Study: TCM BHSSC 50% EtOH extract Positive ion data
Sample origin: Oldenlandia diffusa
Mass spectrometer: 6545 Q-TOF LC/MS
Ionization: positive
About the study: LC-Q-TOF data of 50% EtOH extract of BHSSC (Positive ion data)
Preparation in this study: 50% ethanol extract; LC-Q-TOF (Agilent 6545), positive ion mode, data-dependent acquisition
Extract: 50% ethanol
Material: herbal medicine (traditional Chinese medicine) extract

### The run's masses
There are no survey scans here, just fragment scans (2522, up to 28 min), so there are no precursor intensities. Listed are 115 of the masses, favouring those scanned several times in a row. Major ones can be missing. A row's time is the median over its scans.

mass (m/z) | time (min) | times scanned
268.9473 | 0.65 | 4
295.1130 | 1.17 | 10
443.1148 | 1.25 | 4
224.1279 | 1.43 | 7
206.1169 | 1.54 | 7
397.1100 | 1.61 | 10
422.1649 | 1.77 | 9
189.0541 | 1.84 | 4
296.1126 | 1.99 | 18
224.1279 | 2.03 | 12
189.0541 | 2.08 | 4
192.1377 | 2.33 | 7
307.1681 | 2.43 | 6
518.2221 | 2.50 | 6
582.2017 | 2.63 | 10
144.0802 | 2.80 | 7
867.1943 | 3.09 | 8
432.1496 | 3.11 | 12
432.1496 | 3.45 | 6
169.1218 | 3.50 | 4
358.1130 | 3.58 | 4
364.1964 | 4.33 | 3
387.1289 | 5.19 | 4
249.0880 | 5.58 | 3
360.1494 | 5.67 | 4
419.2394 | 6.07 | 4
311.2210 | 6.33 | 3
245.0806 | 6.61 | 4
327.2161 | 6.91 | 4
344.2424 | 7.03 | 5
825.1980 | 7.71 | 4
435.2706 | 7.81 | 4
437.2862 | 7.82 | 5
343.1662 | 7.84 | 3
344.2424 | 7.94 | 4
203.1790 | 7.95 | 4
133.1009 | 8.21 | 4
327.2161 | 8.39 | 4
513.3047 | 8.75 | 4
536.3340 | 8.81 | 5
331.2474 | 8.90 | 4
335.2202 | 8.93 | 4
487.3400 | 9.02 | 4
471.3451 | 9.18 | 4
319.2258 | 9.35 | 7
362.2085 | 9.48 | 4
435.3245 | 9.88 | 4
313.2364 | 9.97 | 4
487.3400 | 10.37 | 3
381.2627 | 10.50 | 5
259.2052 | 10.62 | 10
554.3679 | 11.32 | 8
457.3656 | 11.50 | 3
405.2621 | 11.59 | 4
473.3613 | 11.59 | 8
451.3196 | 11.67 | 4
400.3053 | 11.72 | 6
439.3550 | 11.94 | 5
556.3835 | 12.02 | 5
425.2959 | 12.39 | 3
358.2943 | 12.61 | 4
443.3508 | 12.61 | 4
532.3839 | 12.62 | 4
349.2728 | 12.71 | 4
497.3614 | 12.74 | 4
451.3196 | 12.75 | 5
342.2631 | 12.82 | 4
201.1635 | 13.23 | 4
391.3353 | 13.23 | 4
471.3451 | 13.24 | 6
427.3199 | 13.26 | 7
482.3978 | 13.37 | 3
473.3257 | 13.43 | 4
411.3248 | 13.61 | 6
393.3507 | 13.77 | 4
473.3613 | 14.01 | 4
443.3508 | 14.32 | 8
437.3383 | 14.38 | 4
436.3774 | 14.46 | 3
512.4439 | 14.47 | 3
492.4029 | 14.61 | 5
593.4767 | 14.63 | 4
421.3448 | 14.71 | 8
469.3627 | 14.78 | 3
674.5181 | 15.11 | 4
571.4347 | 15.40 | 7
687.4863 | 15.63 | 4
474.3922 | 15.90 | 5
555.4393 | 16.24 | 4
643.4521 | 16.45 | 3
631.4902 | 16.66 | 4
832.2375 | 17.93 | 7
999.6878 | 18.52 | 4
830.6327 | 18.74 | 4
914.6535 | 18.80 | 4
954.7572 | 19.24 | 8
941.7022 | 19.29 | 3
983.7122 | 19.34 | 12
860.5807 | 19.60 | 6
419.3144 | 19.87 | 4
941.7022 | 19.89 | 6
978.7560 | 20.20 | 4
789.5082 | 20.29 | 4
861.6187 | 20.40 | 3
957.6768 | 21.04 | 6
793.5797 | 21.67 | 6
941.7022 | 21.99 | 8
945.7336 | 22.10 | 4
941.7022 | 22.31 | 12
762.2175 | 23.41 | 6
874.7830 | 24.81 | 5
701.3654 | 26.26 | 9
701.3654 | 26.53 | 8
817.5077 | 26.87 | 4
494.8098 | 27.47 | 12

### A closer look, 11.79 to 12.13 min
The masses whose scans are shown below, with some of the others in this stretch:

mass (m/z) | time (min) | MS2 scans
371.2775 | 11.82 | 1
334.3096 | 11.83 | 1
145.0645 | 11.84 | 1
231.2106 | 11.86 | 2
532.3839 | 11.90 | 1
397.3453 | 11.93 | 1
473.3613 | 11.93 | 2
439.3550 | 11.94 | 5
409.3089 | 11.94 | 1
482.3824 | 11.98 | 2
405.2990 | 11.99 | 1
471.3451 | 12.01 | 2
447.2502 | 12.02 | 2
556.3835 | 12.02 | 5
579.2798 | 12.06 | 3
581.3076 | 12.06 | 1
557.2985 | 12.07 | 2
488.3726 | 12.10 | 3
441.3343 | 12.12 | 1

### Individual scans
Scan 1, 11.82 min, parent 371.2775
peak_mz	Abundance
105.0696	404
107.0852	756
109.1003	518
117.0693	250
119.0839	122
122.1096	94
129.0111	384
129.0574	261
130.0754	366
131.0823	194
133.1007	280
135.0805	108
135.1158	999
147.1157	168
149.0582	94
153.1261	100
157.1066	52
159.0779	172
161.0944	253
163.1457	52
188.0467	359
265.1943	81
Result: Small ions: 117.0693 C9H9+, 107.0852 C8H11+, 105.0696 C8H9+. No confident formula. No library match.

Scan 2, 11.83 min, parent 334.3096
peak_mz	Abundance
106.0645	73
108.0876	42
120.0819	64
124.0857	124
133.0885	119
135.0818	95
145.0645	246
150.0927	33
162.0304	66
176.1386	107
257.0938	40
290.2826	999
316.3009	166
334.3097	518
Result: Best ion formula, uncertain: C22H40NO+. (p = 0.78).
Assigned peaks: 106.0645: C7H8N+ | 290.2826: C20H36N+ (loss of C2H4O) | 316.3009: C22H38N+ (loss of H2O) | 334.3097: C22H40NO+ precursor

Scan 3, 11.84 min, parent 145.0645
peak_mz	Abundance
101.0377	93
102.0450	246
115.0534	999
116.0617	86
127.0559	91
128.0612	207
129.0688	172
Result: Composition C10H9O+; not identified further. (p = 1.00).
Assigned peaks: 101.0377: C8H5+ (loss of C2H4O) | 115.0534: C9H7+ (loss of CH2O)

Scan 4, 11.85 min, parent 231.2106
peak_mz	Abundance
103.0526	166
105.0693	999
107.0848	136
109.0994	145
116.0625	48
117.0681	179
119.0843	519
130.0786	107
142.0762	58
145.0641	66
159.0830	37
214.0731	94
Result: Composition C17H27+; not identified further. (p = 0.94).
Assigned peaks: 103.0526: C8H7+ | 105.0693: C8H9+ | 107.0848: C8H11+ | 109.0994: C8H13+ | 117.0681: C9H9+ | 119.0843: C9H11+

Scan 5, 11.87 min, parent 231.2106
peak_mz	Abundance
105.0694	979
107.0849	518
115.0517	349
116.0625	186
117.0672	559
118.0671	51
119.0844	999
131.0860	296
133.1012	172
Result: Composition C17H27+; not identified further. (p = 0.94).
Assigned peaks: 105.0694: C8H9+ | 107.0849: C8H11+ | 119.0844: C9H11+ | 131.0860: C10H11+

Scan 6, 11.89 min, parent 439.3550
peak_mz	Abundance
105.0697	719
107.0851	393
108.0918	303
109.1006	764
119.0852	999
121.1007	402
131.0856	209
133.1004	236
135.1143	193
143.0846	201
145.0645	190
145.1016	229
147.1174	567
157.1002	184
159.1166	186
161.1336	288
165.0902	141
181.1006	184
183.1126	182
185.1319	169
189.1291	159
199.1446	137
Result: Composition C30H47O2+; not identified further. (p = 1.00).
Assigned peaks: 105.0697: C8H9+ | 107.0851: C8H11+ | 109.1006: C8H13+ | 119.0852: C9H11+ | 131.0856: C10H11+ | 143.0846: C11H11+ | 145.0645: C10H9O+ | 145.1016: C11H13+ | 147.1174: C11H15+ | 157.1002: C12H13+ | 159.1166: C12H15+ | 165.0902: C10H13O2+ | 181.1006: C14H13+ | 185.1319: C14H17+

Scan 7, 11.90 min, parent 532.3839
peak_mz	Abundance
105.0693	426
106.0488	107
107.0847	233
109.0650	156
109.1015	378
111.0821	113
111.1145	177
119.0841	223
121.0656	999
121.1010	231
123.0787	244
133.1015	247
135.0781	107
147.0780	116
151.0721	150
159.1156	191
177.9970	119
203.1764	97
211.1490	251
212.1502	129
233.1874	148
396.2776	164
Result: Small ions: 109.1015 C8H13+, 106.0488 C3H8NO3+, 105.0693 C8H9+. No confident formula. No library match.

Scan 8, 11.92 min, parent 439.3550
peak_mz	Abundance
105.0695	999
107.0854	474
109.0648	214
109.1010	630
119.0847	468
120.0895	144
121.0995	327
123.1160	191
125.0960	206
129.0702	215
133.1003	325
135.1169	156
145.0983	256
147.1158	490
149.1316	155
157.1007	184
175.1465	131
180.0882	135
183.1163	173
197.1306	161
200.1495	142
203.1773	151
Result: Composition C30H47O2+; not identified further. (p = 1.00).
Assigned peaks: 105.0695: C8H9+ | 107.0854: C8H11+ | 109.0648: C7H9O+ | 109.1010: C8H13+ | 119.0847: C9H11+ | 123.1160: C9H15+ | 125.0960: C8H13O+ | 129.0702: C10H9+ | 135.1169: C10H15+ | 147.1158: C11H15+ | 149.1316: C11H17+ | 157.1007: C12H13+ | 175.1465: C13H19+ | 183.1163: C14H15+ | 197.1306: C15H17+ | 203.1773: C15H23+

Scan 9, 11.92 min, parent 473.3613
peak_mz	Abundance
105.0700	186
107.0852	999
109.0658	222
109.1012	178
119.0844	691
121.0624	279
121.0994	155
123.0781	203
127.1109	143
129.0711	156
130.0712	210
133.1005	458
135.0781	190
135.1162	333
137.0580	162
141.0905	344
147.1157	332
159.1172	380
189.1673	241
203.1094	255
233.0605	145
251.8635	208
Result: Composition C30H49O4+; not identified further. (p = 1.00).
Assigned peaks: 105.0700: C8H9+ | 107.0852: C8H11+ | 109.1012: C8H13+ | 119.0844: C9H11+ | 127.1109: C8H15O+ | 135.1162: C10H15+ | 137.0580: C8H9O2+ | 141.0905: C8H13O2+ | 147.1157: C11H15+ | 159.1172: C12H15+

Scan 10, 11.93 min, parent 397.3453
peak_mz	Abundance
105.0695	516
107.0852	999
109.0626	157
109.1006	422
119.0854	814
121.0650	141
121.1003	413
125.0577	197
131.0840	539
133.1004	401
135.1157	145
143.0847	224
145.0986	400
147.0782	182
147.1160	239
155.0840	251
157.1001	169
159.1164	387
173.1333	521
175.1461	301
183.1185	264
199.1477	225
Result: Composition C28H45O+; not identified further. (p = 1.00).
Possible structures for C28H44O [M+H]+ (probability): Vitamin D2, C=C1CCC(O)CC1=CC=C1CCCC2(C)C1CCC2C(C)C=CC(C)C(C)C 0.34 | CC(C)C(C)C=CC(C)C1CCC2=C3CCC4CC(=O)CCC4(C)C3CCC21C 0.15 | C=C1CCC(O)CC1=CC=C1CCCC2(C)C(C(C)C=CCC(C)C)CCC12C 0.12 | none of these 0.39
Assigned peaks: 105.0695: C8H9+ | 107.0852: C8H11+ | 109.1006: C8H13+ | 119.0854: C9H11+ | 121.0650: C8H9O+ | 131.0840: C10H11+ | 135.1157: C10H15+ | 143.0847: C11H11+ | 147.1160: C11H15+ | 155.0840: C12H11+ | 157.1001: C12H13+ | 159.1164: C12H15+ | 173.1333: C13H17+ | 175.1461: C13H19+ | 199.1477: C15H19+

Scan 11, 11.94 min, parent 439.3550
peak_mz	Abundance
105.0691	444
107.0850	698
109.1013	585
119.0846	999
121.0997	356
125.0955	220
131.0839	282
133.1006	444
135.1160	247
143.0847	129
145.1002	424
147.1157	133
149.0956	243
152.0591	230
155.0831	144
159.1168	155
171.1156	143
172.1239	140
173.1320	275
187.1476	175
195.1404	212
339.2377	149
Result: Composition C30H47O2+; not identified further. (p = 1.00).
Assigned peaks: 105.0691: C8H9+ | 107.0850: C8H11+ | 109.1013: C8H13+ | 119.0846: C9H11+ | 125.0955: C8H13O+ | 131.0839: C10H11+ | 135.1160: C10H15+ | 143.0847: C11H11+ | 145.1002: C11H13+ | 147.1157: C11H15+ | 149.0956: C10H13O+ | 159.1168: C12H15+ | 171.1156: C13H15+ | 173.1320: C13H17+ | 187.1476: C14H19+

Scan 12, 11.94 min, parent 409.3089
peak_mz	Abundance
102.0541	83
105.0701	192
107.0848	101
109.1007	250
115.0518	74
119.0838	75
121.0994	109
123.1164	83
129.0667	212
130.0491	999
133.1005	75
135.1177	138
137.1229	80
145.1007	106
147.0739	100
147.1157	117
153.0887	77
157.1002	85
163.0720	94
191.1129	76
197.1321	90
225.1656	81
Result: Small ions: 145.1007 C11H13+, 135.1177 C10H15+, 123.1164 C9H15+, 109.1007 C8H13+, 105.0701 C8H9+, 102.0541 C4H8NO2+. Candidate ion formulas, none certain: C20H45N2O4S+, score 0.08. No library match.

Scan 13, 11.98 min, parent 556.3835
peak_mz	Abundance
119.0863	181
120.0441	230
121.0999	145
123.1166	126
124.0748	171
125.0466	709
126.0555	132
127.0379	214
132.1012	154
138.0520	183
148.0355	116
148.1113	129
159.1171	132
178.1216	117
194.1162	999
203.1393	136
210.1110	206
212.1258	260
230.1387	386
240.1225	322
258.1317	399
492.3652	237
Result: Precursor loses CH2O2 + H2O to 492.3652. Small ions: 159.1171 C12H15+, 148.1113 C10H14N+, 126.0555 C6H8NO2+, 123.1166 C9H15+. No confident formula. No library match.

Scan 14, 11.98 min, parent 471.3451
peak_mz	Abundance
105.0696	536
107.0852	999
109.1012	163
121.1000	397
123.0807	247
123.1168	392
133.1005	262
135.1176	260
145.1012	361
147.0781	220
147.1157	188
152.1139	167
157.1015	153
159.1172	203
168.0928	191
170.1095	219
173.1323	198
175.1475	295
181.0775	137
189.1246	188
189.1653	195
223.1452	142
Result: C30H47O4+; most likely C30H46O4 as [M+H]+. No structure assigned. (p = 0.71).
Possible structures for C30H46O4 [M+H]+ (probability): enoxolone, CC1(C(=O)O)CCC2(C)CCC3(C)C(=CC(=O)C4C5(C)CCC(O)C(C)(C)C5CCC43C)C2C1 0.19 | Orbifomitellic acid, CC(C)=CCCC(C)C1CCC2(C)C3=C(CCC12C)C1(C)CCC(O)C(C)(C(=O)O)C1CC3=O (in silico) 0.07 | none of these 0.74
Assigned peaks: 105.0696: C8H9+ | 107.0852: C8H11+ | 109.1012: C8H13+ | 123.0807: C8H11O+ | 123.1168: C9H15+ | 135.1176: C10H15+ | 145.1012: C11H13+ | 147.1157: C11H15+ | 157.1015: C12H13+ | 159.1172: C12H15+ | 173.1323: C13H17+ | 175.1475: C13H19+

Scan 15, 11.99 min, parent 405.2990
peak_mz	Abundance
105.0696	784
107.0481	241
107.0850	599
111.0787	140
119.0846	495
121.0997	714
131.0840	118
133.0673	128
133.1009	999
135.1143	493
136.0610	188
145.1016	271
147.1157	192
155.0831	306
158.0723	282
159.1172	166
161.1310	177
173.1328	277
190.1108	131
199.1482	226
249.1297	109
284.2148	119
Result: Best ion formula, uncertain: C25H41O4+. (p = 0.88).
Assigned peaks: 105.0696: C8H9+ | 107.0481: C7H7O+ | 107.0850: C8H11+ | 111.0787: C7H11O+ | 119.0846: C9H11+ | 131.0840: C10H11+ | 145.1016: C11H13+ | 147.1157: C11H15+ | 159.1172: C12H15+ | 161.1310: C12H17+ | 173.1328: C13H17+ | 199.1482: C15H19+

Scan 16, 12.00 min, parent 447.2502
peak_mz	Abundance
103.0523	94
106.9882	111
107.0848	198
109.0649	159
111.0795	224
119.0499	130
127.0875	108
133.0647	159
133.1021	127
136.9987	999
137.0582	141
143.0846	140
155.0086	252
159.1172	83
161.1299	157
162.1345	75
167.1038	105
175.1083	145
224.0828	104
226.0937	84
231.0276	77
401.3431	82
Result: Small ions: 159.1172 C12H15+, 127.0875 C6H11N2O+. No confident formula. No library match.

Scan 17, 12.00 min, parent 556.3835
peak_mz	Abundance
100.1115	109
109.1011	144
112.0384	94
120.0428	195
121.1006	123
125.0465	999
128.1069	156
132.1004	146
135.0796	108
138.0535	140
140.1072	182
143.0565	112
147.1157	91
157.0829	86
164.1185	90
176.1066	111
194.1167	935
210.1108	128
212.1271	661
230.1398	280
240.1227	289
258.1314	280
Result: Small ions: 109.1011 C8H13+, 100.1115 C6H14N+. No confident formula. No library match.

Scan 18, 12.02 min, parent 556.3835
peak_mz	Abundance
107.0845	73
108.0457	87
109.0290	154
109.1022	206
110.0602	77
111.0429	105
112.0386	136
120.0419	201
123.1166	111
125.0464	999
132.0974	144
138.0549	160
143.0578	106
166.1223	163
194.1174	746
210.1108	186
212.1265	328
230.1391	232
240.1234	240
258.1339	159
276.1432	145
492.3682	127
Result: Precursor loses CH2O2 + H2O to 492.3682. Small ions: 123.1166 C9H15+, 109.1022 C8H13+, 109.0290 C6H5O2+. No confident formula. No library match.

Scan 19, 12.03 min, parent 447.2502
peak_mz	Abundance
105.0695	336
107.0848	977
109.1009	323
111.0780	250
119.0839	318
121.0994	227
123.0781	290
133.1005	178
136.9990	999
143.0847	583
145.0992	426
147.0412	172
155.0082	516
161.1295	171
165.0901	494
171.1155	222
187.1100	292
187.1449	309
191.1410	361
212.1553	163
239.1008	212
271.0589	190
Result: Small ions: 109.1009 C8H13+, 105.0695 C8H9+. No confident formula. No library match.

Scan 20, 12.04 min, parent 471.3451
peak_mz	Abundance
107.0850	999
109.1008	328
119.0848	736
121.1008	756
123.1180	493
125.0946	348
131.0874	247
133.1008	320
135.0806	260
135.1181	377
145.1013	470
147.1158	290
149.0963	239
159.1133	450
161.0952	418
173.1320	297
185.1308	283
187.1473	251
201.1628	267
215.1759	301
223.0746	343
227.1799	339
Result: Composition C30H47O4+; not identified further. (p = 0.97).
Assigned peaks: 107.0850: C8H11+ | 109.1008: C8H13+ | 119.0848: C9H11+ | 125.0946: C8H13O+ | 135.0806: C9H11O+ | 145.1013: C11H13+ | 147.1158: C11H15+ | 149.0963: C10H13O+ | 161.0952: C11H13O+ | 173.1320: C13H17+ | 185.1308: C14H17+ | 187.1473: C14H19+ | 201.1628: C15H21+ | 223.0746: C15H11O2+ | 227.1799: C17H23+

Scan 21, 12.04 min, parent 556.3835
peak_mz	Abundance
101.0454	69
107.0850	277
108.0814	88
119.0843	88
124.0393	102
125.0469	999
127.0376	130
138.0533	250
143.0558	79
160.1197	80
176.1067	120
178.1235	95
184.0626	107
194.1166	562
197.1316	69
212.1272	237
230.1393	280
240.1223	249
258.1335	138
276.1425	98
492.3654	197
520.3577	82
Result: Precursor loses CH2O2 + H2O to 492.3654. Small ions: 108.0814 C7H10N+, 107.0850 C8H11+. No confident formula. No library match.

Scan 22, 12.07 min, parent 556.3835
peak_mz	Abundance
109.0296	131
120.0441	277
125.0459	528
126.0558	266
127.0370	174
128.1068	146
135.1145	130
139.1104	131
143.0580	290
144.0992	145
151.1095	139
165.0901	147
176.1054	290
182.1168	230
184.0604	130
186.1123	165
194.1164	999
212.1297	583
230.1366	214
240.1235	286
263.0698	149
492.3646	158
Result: Precursor loses CH2O2 + H2O to 492.3646. Small ions: 126.0558 C6H8NO2+. No confident formula. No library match.

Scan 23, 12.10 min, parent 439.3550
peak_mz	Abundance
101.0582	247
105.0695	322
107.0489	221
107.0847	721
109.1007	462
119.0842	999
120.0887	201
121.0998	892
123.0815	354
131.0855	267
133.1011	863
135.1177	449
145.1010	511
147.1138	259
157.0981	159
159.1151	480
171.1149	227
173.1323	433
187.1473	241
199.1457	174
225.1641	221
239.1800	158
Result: Best ion formula, uncertain: C30H47O2+. (p = 0.74).
Assigned peaks: 101.0582: C5H9O2+ | 105.0695: C8H9+ | 107.0489: C7H7O+ | 107.0847: C8H11+ | 109.1007: C8H13+ | 119.0842: C9H11+ | 131.0855: C10H11+ | 135.1177: C10H15+ | 145.1010: C11H13+ | 159.1151: C12H15+ | 171.1149: C13H15+ | 173.1323: C13H17+ | 187.1473: C14H19+ | 199.1457: C15H19+ | 225.1641: C17H21+ | 239.1800: C18H23+

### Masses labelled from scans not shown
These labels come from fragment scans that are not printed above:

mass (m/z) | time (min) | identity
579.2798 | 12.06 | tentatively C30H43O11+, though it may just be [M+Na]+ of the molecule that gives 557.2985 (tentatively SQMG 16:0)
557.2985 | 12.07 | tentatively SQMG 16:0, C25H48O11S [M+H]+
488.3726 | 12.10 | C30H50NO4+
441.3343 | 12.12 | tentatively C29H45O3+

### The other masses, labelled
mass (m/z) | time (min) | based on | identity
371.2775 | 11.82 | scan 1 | not assigned
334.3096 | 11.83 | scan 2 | tentatively C22H40NO+
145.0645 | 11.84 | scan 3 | C10H9O+
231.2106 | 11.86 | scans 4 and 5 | C17H27+
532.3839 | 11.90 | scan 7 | not assigned
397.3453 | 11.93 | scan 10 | C28H45O+
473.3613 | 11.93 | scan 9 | C30H49O4+
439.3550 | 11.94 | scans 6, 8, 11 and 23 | C30H47O2+
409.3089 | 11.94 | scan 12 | not assigned
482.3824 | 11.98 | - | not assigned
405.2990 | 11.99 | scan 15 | tentatively C25H41O4+
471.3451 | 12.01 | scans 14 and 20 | probably C30H46O4 [M+H]+
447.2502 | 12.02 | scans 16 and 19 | not assigned
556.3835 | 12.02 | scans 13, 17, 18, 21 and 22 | not assigned
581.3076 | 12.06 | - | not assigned